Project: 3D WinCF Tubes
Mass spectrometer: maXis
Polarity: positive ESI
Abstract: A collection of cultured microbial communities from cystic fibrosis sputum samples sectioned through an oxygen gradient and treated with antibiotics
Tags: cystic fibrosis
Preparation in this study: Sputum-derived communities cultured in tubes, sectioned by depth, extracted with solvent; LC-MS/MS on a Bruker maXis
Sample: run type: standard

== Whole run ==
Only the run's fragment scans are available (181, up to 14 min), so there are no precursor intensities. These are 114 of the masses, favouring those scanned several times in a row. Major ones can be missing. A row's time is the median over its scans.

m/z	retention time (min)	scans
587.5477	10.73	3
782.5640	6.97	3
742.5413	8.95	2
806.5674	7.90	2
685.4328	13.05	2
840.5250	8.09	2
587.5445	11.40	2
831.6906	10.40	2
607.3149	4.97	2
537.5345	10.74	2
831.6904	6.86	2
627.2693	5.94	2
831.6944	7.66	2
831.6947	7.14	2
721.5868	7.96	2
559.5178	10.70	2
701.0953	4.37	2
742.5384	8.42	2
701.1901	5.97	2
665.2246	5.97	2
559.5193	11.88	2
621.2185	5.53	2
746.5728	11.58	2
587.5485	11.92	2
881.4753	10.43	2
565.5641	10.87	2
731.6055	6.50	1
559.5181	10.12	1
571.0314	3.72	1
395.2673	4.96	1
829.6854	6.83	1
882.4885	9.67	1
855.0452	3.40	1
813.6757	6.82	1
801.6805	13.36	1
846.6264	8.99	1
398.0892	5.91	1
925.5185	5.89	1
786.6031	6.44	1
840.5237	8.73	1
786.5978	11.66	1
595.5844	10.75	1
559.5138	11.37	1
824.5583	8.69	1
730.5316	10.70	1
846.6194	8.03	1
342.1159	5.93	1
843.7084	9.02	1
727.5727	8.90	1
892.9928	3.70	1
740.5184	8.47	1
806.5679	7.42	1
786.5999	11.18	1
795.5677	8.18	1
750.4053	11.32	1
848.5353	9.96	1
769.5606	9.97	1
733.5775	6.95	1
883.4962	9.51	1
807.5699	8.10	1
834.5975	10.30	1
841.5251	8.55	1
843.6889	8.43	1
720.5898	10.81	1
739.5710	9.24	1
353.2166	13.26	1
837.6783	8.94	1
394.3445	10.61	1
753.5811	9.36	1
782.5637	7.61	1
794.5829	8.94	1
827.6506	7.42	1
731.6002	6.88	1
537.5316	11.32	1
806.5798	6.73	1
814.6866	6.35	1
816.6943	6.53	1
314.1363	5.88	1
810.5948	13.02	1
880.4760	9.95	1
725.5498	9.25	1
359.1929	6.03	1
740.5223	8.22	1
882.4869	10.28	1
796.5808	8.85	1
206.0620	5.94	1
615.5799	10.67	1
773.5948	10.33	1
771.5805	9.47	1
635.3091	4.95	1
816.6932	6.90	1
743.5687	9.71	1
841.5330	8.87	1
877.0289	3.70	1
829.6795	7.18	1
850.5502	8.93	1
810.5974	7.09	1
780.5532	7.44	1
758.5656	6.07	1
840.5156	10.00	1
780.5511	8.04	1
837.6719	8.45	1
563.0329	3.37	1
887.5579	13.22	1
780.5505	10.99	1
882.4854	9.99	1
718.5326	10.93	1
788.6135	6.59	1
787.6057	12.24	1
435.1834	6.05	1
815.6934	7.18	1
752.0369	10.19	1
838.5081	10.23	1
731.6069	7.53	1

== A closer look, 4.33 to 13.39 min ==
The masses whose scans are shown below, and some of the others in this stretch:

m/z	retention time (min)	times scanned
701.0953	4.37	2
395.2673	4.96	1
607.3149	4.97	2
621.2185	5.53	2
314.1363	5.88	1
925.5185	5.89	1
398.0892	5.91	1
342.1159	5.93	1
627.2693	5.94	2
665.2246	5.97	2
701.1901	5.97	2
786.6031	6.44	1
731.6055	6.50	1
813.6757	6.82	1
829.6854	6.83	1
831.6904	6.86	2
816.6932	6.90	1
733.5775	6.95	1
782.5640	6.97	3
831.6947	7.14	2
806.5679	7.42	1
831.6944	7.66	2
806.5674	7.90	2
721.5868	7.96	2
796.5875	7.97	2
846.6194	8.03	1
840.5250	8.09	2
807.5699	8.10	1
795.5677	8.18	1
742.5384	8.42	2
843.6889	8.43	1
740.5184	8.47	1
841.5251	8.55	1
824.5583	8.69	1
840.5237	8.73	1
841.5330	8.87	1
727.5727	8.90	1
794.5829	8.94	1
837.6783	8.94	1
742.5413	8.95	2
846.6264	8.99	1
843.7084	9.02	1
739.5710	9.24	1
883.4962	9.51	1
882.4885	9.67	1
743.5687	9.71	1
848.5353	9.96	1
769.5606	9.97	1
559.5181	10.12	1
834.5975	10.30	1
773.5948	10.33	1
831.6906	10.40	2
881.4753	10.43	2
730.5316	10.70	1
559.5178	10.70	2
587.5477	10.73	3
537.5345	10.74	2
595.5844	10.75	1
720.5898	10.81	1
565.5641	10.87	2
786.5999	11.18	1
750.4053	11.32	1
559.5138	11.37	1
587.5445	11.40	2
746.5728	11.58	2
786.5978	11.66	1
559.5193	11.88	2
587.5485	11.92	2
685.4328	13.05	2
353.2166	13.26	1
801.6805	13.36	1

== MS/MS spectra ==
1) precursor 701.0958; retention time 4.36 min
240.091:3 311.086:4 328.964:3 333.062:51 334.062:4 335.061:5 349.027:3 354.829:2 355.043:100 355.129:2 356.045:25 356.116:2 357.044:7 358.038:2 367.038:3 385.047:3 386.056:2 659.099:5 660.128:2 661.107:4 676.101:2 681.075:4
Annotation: Ranked ion formulas (unconfirmed): C31H25O19+ 0.26. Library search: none.

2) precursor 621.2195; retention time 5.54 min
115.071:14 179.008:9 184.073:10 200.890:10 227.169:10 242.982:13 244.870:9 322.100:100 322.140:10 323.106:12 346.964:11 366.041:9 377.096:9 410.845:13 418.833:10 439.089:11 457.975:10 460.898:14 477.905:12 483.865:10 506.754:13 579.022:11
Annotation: Ion formula probably C34H34N2NaO8+. This ion alone may not settle the call.

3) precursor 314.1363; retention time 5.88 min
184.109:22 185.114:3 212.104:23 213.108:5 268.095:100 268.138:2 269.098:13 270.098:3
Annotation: [M+H]+ of C18H19NO4, probably Coumarin 314, CCOC(=O)c1cc2cc3c4c(c2oc1=O)CCCN4CCC3.
Peak formulas, by exact mass: m/z 268.095 C16H14NO3+ (C2H6O lost)
Chance of each structure for C18H19NO4 [M+H]+: Coumarin 314, CCOC(=O)c1cc2cc3c4c(c2oc1=O)CCCN4CCC3: 0.88 | not listed: 0.12

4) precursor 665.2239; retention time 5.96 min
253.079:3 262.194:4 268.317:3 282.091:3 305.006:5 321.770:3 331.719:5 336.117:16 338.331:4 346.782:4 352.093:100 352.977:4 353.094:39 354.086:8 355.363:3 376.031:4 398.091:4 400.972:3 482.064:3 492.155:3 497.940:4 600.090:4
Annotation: Ion formula probably C36H38KN2O8+. This ion alone may not settle the call.
Peak formulas, by exact mass: m/z 354.086 C21H17KNO2+ | m/z 398.091 C26H17KNO+

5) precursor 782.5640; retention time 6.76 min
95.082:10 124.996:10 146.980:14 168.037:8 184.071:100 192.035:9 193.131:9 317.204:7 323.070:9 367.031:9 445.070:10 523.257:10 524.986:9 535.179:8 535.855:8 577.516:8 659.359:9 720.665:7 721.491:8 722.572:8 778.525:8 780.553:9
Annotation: Ion formula probably C44H81NO8P+.
Peak formulas, by exact mass: m/z 577.516 C37H69O4+

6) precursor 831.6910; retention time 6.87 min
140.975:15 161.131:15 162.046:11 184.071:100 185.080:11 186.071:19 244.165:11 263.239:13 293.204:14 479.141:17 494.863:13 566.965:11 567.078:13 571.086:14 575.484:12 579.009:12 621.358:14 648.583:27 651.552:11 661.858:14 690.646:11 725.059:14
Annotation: Ion formula probably C47H96N2O7P+. A better scan would help confirm this.

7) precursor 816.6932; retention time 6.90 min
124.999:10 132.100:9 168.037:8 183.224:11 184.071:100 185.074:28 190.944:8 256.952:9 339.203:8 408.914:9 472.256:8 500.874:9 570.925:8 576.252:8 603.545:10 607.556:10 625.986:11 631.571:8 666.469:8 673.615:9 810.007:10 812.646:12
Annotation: Ion formula probably C46H95N3O6P+.
Peak formulas, by exact mass: m/z 132.100 C6H14NO2+ | m/z 603.545 C36H76O4P+

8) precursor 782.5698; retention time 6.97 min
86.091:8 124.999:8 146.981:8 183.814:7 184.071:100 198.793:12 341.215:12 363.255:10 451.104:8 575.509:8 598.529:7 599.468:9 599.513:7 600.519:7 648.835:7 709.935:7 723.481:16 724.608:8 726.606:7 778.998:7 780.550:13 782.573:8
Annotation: Probably PC 36:4, C44H80NO8P, as [M+H]+.
Peak formulas, by exact mass: m/z 124.999 C2H6O4P+ | m/z 782.573 precursor

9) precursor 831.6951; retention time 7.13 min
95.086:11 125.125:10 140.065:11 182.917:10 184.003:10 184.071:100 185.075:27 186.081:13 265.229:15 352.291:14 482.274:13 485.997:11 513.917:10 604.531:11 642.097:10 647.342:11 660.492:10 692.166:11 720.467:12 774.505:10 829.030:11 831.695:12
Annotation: A weak lead: SM 42:0;O4, C47H97N2O8P, [M+H-H2O]+.
Peak formulas, by exact mass: m/z 95.086 C7H11+ | m/z 660.492 C36H71NO7P+ (C11H25N lost) | m/z 831.695 precursor

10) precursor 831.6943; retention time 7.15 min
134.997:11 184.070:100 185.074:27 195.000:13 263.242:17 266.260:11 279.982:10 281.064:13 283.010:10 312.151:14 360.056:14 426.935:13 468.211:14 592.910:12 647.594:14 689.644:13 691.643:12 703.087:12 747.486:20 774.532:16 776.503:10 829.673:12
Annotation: Ion formula probably C47H96N2O7P+.

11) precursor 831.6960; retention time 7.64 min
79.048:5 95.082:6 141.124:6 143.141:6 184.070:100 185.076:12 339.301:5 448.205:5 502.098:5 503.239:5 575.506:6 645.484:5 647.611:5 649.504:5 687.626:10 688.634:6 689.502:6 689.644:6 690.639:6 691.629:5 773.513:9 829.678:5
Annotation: Ion formula probably C47H96N2O7P+.

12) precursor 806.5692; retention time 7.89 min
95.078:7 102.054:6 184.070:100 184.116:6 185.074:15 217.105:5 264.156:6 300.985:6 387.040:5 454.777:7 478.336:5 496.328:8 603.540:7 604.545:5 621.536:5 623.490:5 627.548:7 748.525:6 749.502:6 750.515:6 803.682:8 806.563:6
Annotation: Composition C46H81NO8P+; not identified further.

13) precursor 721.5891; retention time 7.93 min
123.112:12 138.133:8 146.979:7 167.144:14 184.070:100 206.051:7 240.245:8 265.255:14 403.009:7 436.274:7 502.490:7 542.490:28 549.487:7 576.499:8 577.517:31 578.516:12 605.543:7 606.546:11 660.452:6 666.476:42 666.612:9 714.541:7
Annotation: Ion formula probably C39H82N2O7P+. A better scan would help confirm this.

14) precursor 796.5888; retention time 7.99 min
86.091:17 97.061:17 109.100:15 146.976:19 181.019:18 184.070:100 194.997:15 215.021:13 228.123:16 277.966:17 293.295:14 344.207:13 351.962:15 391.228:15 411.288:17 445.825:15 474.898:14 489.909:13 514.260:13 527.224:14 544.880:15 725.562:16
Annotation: Ion formula probably C45H83NO8P+. A better scan would help confirm this.

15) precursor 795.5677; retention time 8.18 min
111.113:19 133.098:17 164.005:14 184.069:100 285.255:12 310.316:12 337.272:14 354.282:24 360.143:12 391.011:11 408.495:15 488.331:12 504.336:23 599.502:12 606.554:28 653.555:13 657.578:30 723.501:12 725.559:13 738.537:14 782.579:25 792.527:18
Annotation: Ion formula probably C45H81NO8P+. What was isolated is the M+1 isotope of that ion.

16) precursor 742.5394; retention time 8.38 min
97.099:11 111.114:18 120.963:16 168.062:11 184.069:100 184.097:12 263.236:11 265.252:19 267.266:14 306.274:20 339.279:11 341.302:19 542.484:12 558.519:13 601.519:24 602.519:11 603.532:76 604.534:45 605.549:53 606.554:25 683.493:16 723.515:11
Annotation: Ion formula probably C41H77NO8P+.
Peak formulas, by exact mass: m/z 184.097 C9H14NO3+ | m/z 263.236 C18H31O+ | m/z 265.252 C18H33O+ | m/z 267.266 C18H35O+ | m/z 341.302 C21H41O3+ | m/z 601.519 C39H69O4+ (C2H8NO4P lost) | m/z 603.532 C39H71O4+ (C2H6NO4P lost) | m/z 605.549 C39H73O4+ (C2H4NO4P lost) | m/z 683.493 C39H72O7P+ (C2H5NO lost)

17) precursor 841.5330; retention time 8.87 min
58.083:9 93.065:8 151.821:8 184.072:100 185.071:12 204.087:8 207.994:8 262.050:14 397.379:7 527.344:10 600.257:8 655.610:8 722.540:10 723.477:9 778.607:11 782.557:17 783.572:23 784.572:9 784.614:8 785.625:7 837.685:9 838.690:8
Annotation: A weak lead: PS 38:6;O, C44H74NO11P, [M+NH4]+.
Peak formulas, by exact mass: m/z 93.065 C2H9N2O2+ | m/z 204.087 C8H14NO5+ | m/z 600.257 C28H43NO11P+

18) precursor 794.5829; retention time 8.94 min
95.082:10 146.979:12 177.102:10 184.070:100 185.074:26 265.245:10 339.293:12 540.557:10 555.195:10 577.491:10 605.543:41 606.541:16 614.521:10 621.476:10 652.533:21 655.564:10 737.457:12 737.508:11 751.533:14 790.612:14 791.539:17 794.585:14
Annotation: Ion formula probably C42H85NO10P+. A better scan would help confirm this.

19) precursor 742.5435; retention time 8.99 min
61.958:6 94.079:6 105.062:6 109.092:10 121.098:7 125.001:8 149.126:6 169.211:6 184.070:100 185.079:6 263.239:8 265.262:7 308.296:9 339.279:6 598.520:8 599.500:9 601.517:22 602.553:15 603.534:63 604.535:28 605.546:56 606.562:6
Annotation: Composition C41H77NO8P+; not identified further. A better scan would help confirm this.
Peak formulas, by exact mass: m/z 185.079 C9H13O4+ | m/z 308.296 C20H38NO+ | m/z 598.520 C39H68NO3+ | m/z 599.500 C39H67O4+ | m/z 601.517 C39H69O4+ (C2H8NO4P lost) | m/z 603.534 C39H71O4+ (C2H6NO4P lost) | m/z 605.546 C39H73O4+ (C2H4NO4P lost)

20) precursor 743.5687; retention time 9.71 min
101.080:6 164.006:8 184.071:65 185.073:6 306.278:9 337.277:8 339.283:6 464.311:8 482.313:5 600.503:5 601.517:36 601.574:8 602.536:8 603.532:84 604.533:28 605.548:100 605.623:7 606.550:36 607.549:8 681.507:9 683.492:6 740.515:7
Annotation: Ranked ion formulas (unconfirmed): C41H80N2O7P+ 0.12. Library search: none.

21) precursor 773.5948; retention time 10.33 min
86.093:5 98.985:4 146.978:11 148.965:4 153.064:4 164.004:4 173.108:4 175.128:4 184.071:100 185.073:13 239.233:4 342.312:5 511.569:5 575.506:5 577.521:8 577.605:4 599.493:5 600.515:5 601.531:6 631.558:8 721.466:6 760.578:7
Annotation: Ion formula probably C43H83NO8P+. What was isolated is the M+1 isotope of that ion.

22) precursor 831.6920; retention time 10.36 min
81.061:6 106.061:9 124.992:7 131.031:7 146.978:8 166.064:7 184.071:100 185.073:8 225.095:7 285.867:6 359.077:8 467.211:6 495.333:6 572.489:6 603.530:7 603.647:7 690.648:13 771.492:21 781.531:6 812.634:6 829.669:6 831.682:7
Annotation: Ion formula probably C47H96N2O7P+.

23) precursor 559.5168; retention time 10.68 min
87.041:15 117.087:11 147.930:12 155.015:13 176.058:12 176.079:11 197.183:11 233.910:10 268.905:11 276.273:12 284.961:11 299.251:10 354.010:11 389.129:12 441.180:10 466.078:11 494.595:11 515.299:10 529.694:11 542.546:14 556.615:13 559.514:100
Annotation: Ion formula probably C34H68N2NaO2+. This ion alone may not settle the call. Some main peaks are unassigned, so the spectrum may be mixed.

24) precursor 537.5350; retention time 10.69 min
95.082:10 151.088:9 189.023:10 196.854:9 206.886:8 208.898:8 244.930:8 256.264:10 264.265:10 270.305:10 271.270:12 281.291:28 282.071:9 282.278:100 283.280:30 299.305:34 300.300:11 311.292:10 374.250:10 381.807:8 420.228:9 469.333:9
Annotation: Ion formula probably C34H69N2O2+.
Peak formulas, by exact mass: m/z 256.264 C16H34NO+ | m/z 282.278 C18H36NO+ | m/z 299.305 C18H39N2O+ | m/z 311.292 C20H39O2+
Chance of each structure for C34H68N2O2 [M+H]+: N-[2-(hexadecanoylamino)ethyl]hexadecanamide, CCCCCCCCCCCCCCCC(=O)NCCNC(=O)CCCCCCCCCCCCCCC: 0.20 | 2-hexyl-N-[2-(2-hexyldecanoylamino)ethyl]decanamide, CCCCCCCCC(CCCCCC)C(=O)NCCNC(=O)C(CCCCCC)CCCCCCCC: 0.03 | not listed: 0.77

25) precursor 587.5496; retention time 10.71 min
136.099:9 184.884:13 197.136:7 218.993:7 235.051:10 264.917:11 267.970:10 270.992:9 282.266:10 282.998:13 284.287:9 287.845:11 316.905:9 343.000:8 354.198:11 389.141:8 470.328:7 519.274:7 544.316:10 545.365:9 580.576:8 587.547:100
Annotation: Ion formula probably C36H72N2NaO2+. This ion alone may not settle the call.

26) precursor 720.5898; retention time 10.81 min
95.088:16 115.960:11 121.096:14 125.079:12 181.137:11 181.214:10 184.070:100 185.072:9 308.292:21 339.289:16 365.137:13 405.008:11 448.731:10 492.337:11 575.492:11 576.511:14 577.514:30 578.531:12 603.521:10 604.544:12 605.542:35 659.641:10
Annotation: Ion formula probably C40H83NO7P+.

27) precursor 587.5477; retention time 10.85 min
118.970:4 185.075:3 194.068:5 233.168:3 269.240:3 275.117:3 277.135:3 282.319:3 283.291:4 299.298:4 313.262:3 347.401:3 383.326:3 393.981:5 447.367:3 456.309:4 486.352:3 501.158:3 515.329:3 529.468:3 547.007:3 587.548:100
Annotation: Ion formula probably C36H72N2NaO2+. This ion alone may not settle the call.

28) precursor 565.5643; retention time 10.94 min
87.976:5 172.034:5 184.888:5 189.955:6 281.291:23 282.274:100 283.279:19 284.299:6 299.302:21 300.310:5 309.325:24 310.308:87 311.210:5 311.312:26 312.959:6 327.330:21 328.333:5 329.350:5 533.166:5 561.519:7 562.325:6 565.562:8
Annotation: Composition C36H73N2O2+; not identified further. A better scan would help confirm this. Some main peaks are unassigned, so the spectrum may be mixed.

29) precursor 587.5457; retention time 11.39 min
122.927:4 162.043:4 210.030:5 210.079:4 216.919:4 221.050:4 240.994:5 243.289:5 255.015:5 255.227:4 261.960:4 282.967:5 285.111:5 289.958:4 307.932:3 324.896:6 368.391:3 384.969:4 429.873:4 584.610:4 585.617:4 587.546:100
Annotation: Ion formula probably C36H72N2NaO2+. This ion alone may not settle the call.

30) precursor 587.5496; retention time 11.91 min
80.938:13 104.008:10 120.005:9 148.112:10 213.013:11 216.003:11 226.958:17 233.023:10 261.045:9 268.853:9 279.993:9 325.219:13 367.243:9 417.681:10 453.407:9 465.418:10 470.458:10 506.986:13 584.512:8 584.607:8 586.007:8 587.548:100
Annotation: Ion formula probably C36H72N2NaO2+. This ion alone may not settle the call.

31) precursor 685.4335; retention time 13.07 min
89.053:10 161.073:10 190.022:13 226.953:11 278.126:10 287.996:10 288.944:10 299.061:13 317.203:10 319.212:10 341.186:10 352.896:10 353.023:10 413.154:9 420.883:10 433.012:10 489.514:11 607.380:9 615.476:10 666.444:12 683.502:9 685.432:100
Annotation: Composition C42H63NaO4P+; not identified further. This ion alone may not settle the call.

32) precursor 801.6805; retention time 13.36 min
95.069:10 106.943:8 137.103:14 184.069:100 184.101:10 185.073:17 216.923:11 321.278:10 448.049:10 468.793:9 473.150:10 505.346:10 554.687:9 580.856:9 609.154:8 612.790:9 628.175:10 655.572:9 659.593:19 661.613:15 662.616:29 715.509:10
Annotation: Ion formula probably C46H94N2O6P+.

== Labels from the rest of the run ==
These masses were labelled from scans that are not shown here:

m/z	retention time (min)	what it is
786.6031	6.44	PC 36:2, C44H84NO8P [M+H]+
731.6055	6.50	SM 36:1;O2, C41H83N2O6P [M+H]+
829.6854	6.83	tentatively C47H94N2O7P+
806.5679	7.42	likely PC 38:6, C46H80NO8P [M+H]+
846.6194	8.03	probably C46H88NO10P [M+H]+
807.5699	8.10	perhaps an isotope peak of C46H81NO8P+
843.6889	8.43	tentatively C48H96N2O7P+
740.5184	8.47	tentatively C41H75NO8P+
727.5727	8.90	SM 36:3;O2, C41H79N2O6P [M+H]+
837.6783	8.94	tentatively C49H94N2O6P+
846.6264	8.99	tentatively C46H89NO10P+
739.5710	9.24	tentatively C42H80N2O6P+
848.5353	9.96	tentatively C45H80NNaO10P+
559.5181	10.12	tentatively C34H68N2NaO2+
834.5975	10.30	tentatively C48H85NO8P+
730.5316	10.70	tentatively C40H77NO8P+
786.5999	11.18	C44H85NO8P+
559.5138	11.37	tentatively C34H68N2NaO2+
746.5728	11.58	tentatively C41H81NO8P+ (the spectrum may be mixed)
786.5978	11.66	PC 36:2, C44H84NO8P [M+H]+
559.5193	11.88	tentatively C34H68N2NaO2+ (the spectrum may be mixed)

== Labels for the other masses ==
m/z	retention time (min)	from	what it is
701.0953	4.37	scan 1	unassigned
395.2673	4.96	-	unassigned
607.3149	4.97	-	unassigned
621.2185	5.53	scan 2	tentatively C34H34N2NaO8+
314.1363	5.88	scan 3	likely Coumarin 314, C18H19NO4 [M+H]+, usually a lab contaminant
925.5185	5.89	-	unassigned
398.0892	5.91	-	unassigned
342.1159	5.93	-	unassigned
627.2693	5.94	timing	probably [2M+H]+ of the molecule that gives 314.1363 (likely Coumarin 314), usually a lab contaminant
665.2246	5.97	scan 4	tentatively C36H38KN2O8+
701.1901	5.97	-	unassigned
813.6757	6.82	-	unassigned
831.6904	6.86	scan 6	tentatively C47H96N2O7P+
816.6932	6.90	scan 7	tentatively C46H95N3O6P+
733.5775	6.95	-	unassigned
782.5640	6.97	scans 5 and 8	likely PC 36:4, C44H80NO8P [M+H]+
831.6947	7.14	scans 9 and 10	tentatively SM 42:0;O4, C47H97N2O8P [M+H-H2O]+
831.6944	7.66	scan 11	tentatively C47H96N2O7P+
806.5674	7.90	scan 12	probably C46H81NO8P+
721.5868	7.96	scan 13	tentatively C39H82N2O7P+
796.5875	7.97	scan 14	tentatively C45H83NO8P+
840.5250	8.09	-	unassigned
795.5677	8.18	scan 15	perhaps an isotope peak of C45H81NO8P+
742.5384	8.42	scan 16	tentatively C41H77NO8P+
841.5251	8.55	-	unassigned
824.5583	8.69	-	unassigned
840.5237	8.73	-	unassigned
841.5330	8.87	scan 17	tentatively PS 38:6;O, C44H74NO11P [M+NH4]+
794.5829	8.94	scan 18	tentatively C42H85NO10P+
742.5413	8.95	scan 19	probably C41H77NO8P+
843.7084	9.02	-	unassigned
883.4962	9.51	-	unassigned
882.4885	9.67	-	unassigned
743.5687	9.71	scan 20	unassigned
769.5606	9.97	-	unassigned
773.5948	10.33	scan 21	perhaps an isotope peak of C43H83NO8P+
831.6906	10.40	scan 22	tentatively C47H96N2O7P+
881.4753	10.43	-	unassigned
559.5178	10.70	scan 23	tentatively C34H68N2NaO2+ (the spectrum may be mixed)
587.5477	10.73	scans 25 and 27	tentatively C36H72N2NaO2+
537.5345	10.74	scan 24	tentatively C34H69N2O2+
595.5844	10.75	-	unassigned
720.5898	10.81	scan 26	tentatively C40H83NO7P+
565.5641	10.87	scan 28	probably C36H73N2O2+ (the spectrum may be mixed)
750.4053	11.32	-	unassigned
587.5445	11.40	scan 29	tentatively C36H72N2NaO2+
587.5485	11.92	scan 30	tentatively C36H72N2NaO2+
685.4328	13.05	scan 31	probably C42H63NaO4P+
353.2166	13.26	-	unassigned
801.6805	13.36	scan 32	tentatively C46H94N2O6P+

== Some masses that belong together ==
- At 5.88 min, 2 masses probably come from one molecule, likely Coumarin 314 (C18H19NO4), usually a lab contaminant: 314.1363 [M+H]+ and 627.2693 [2M+H]+.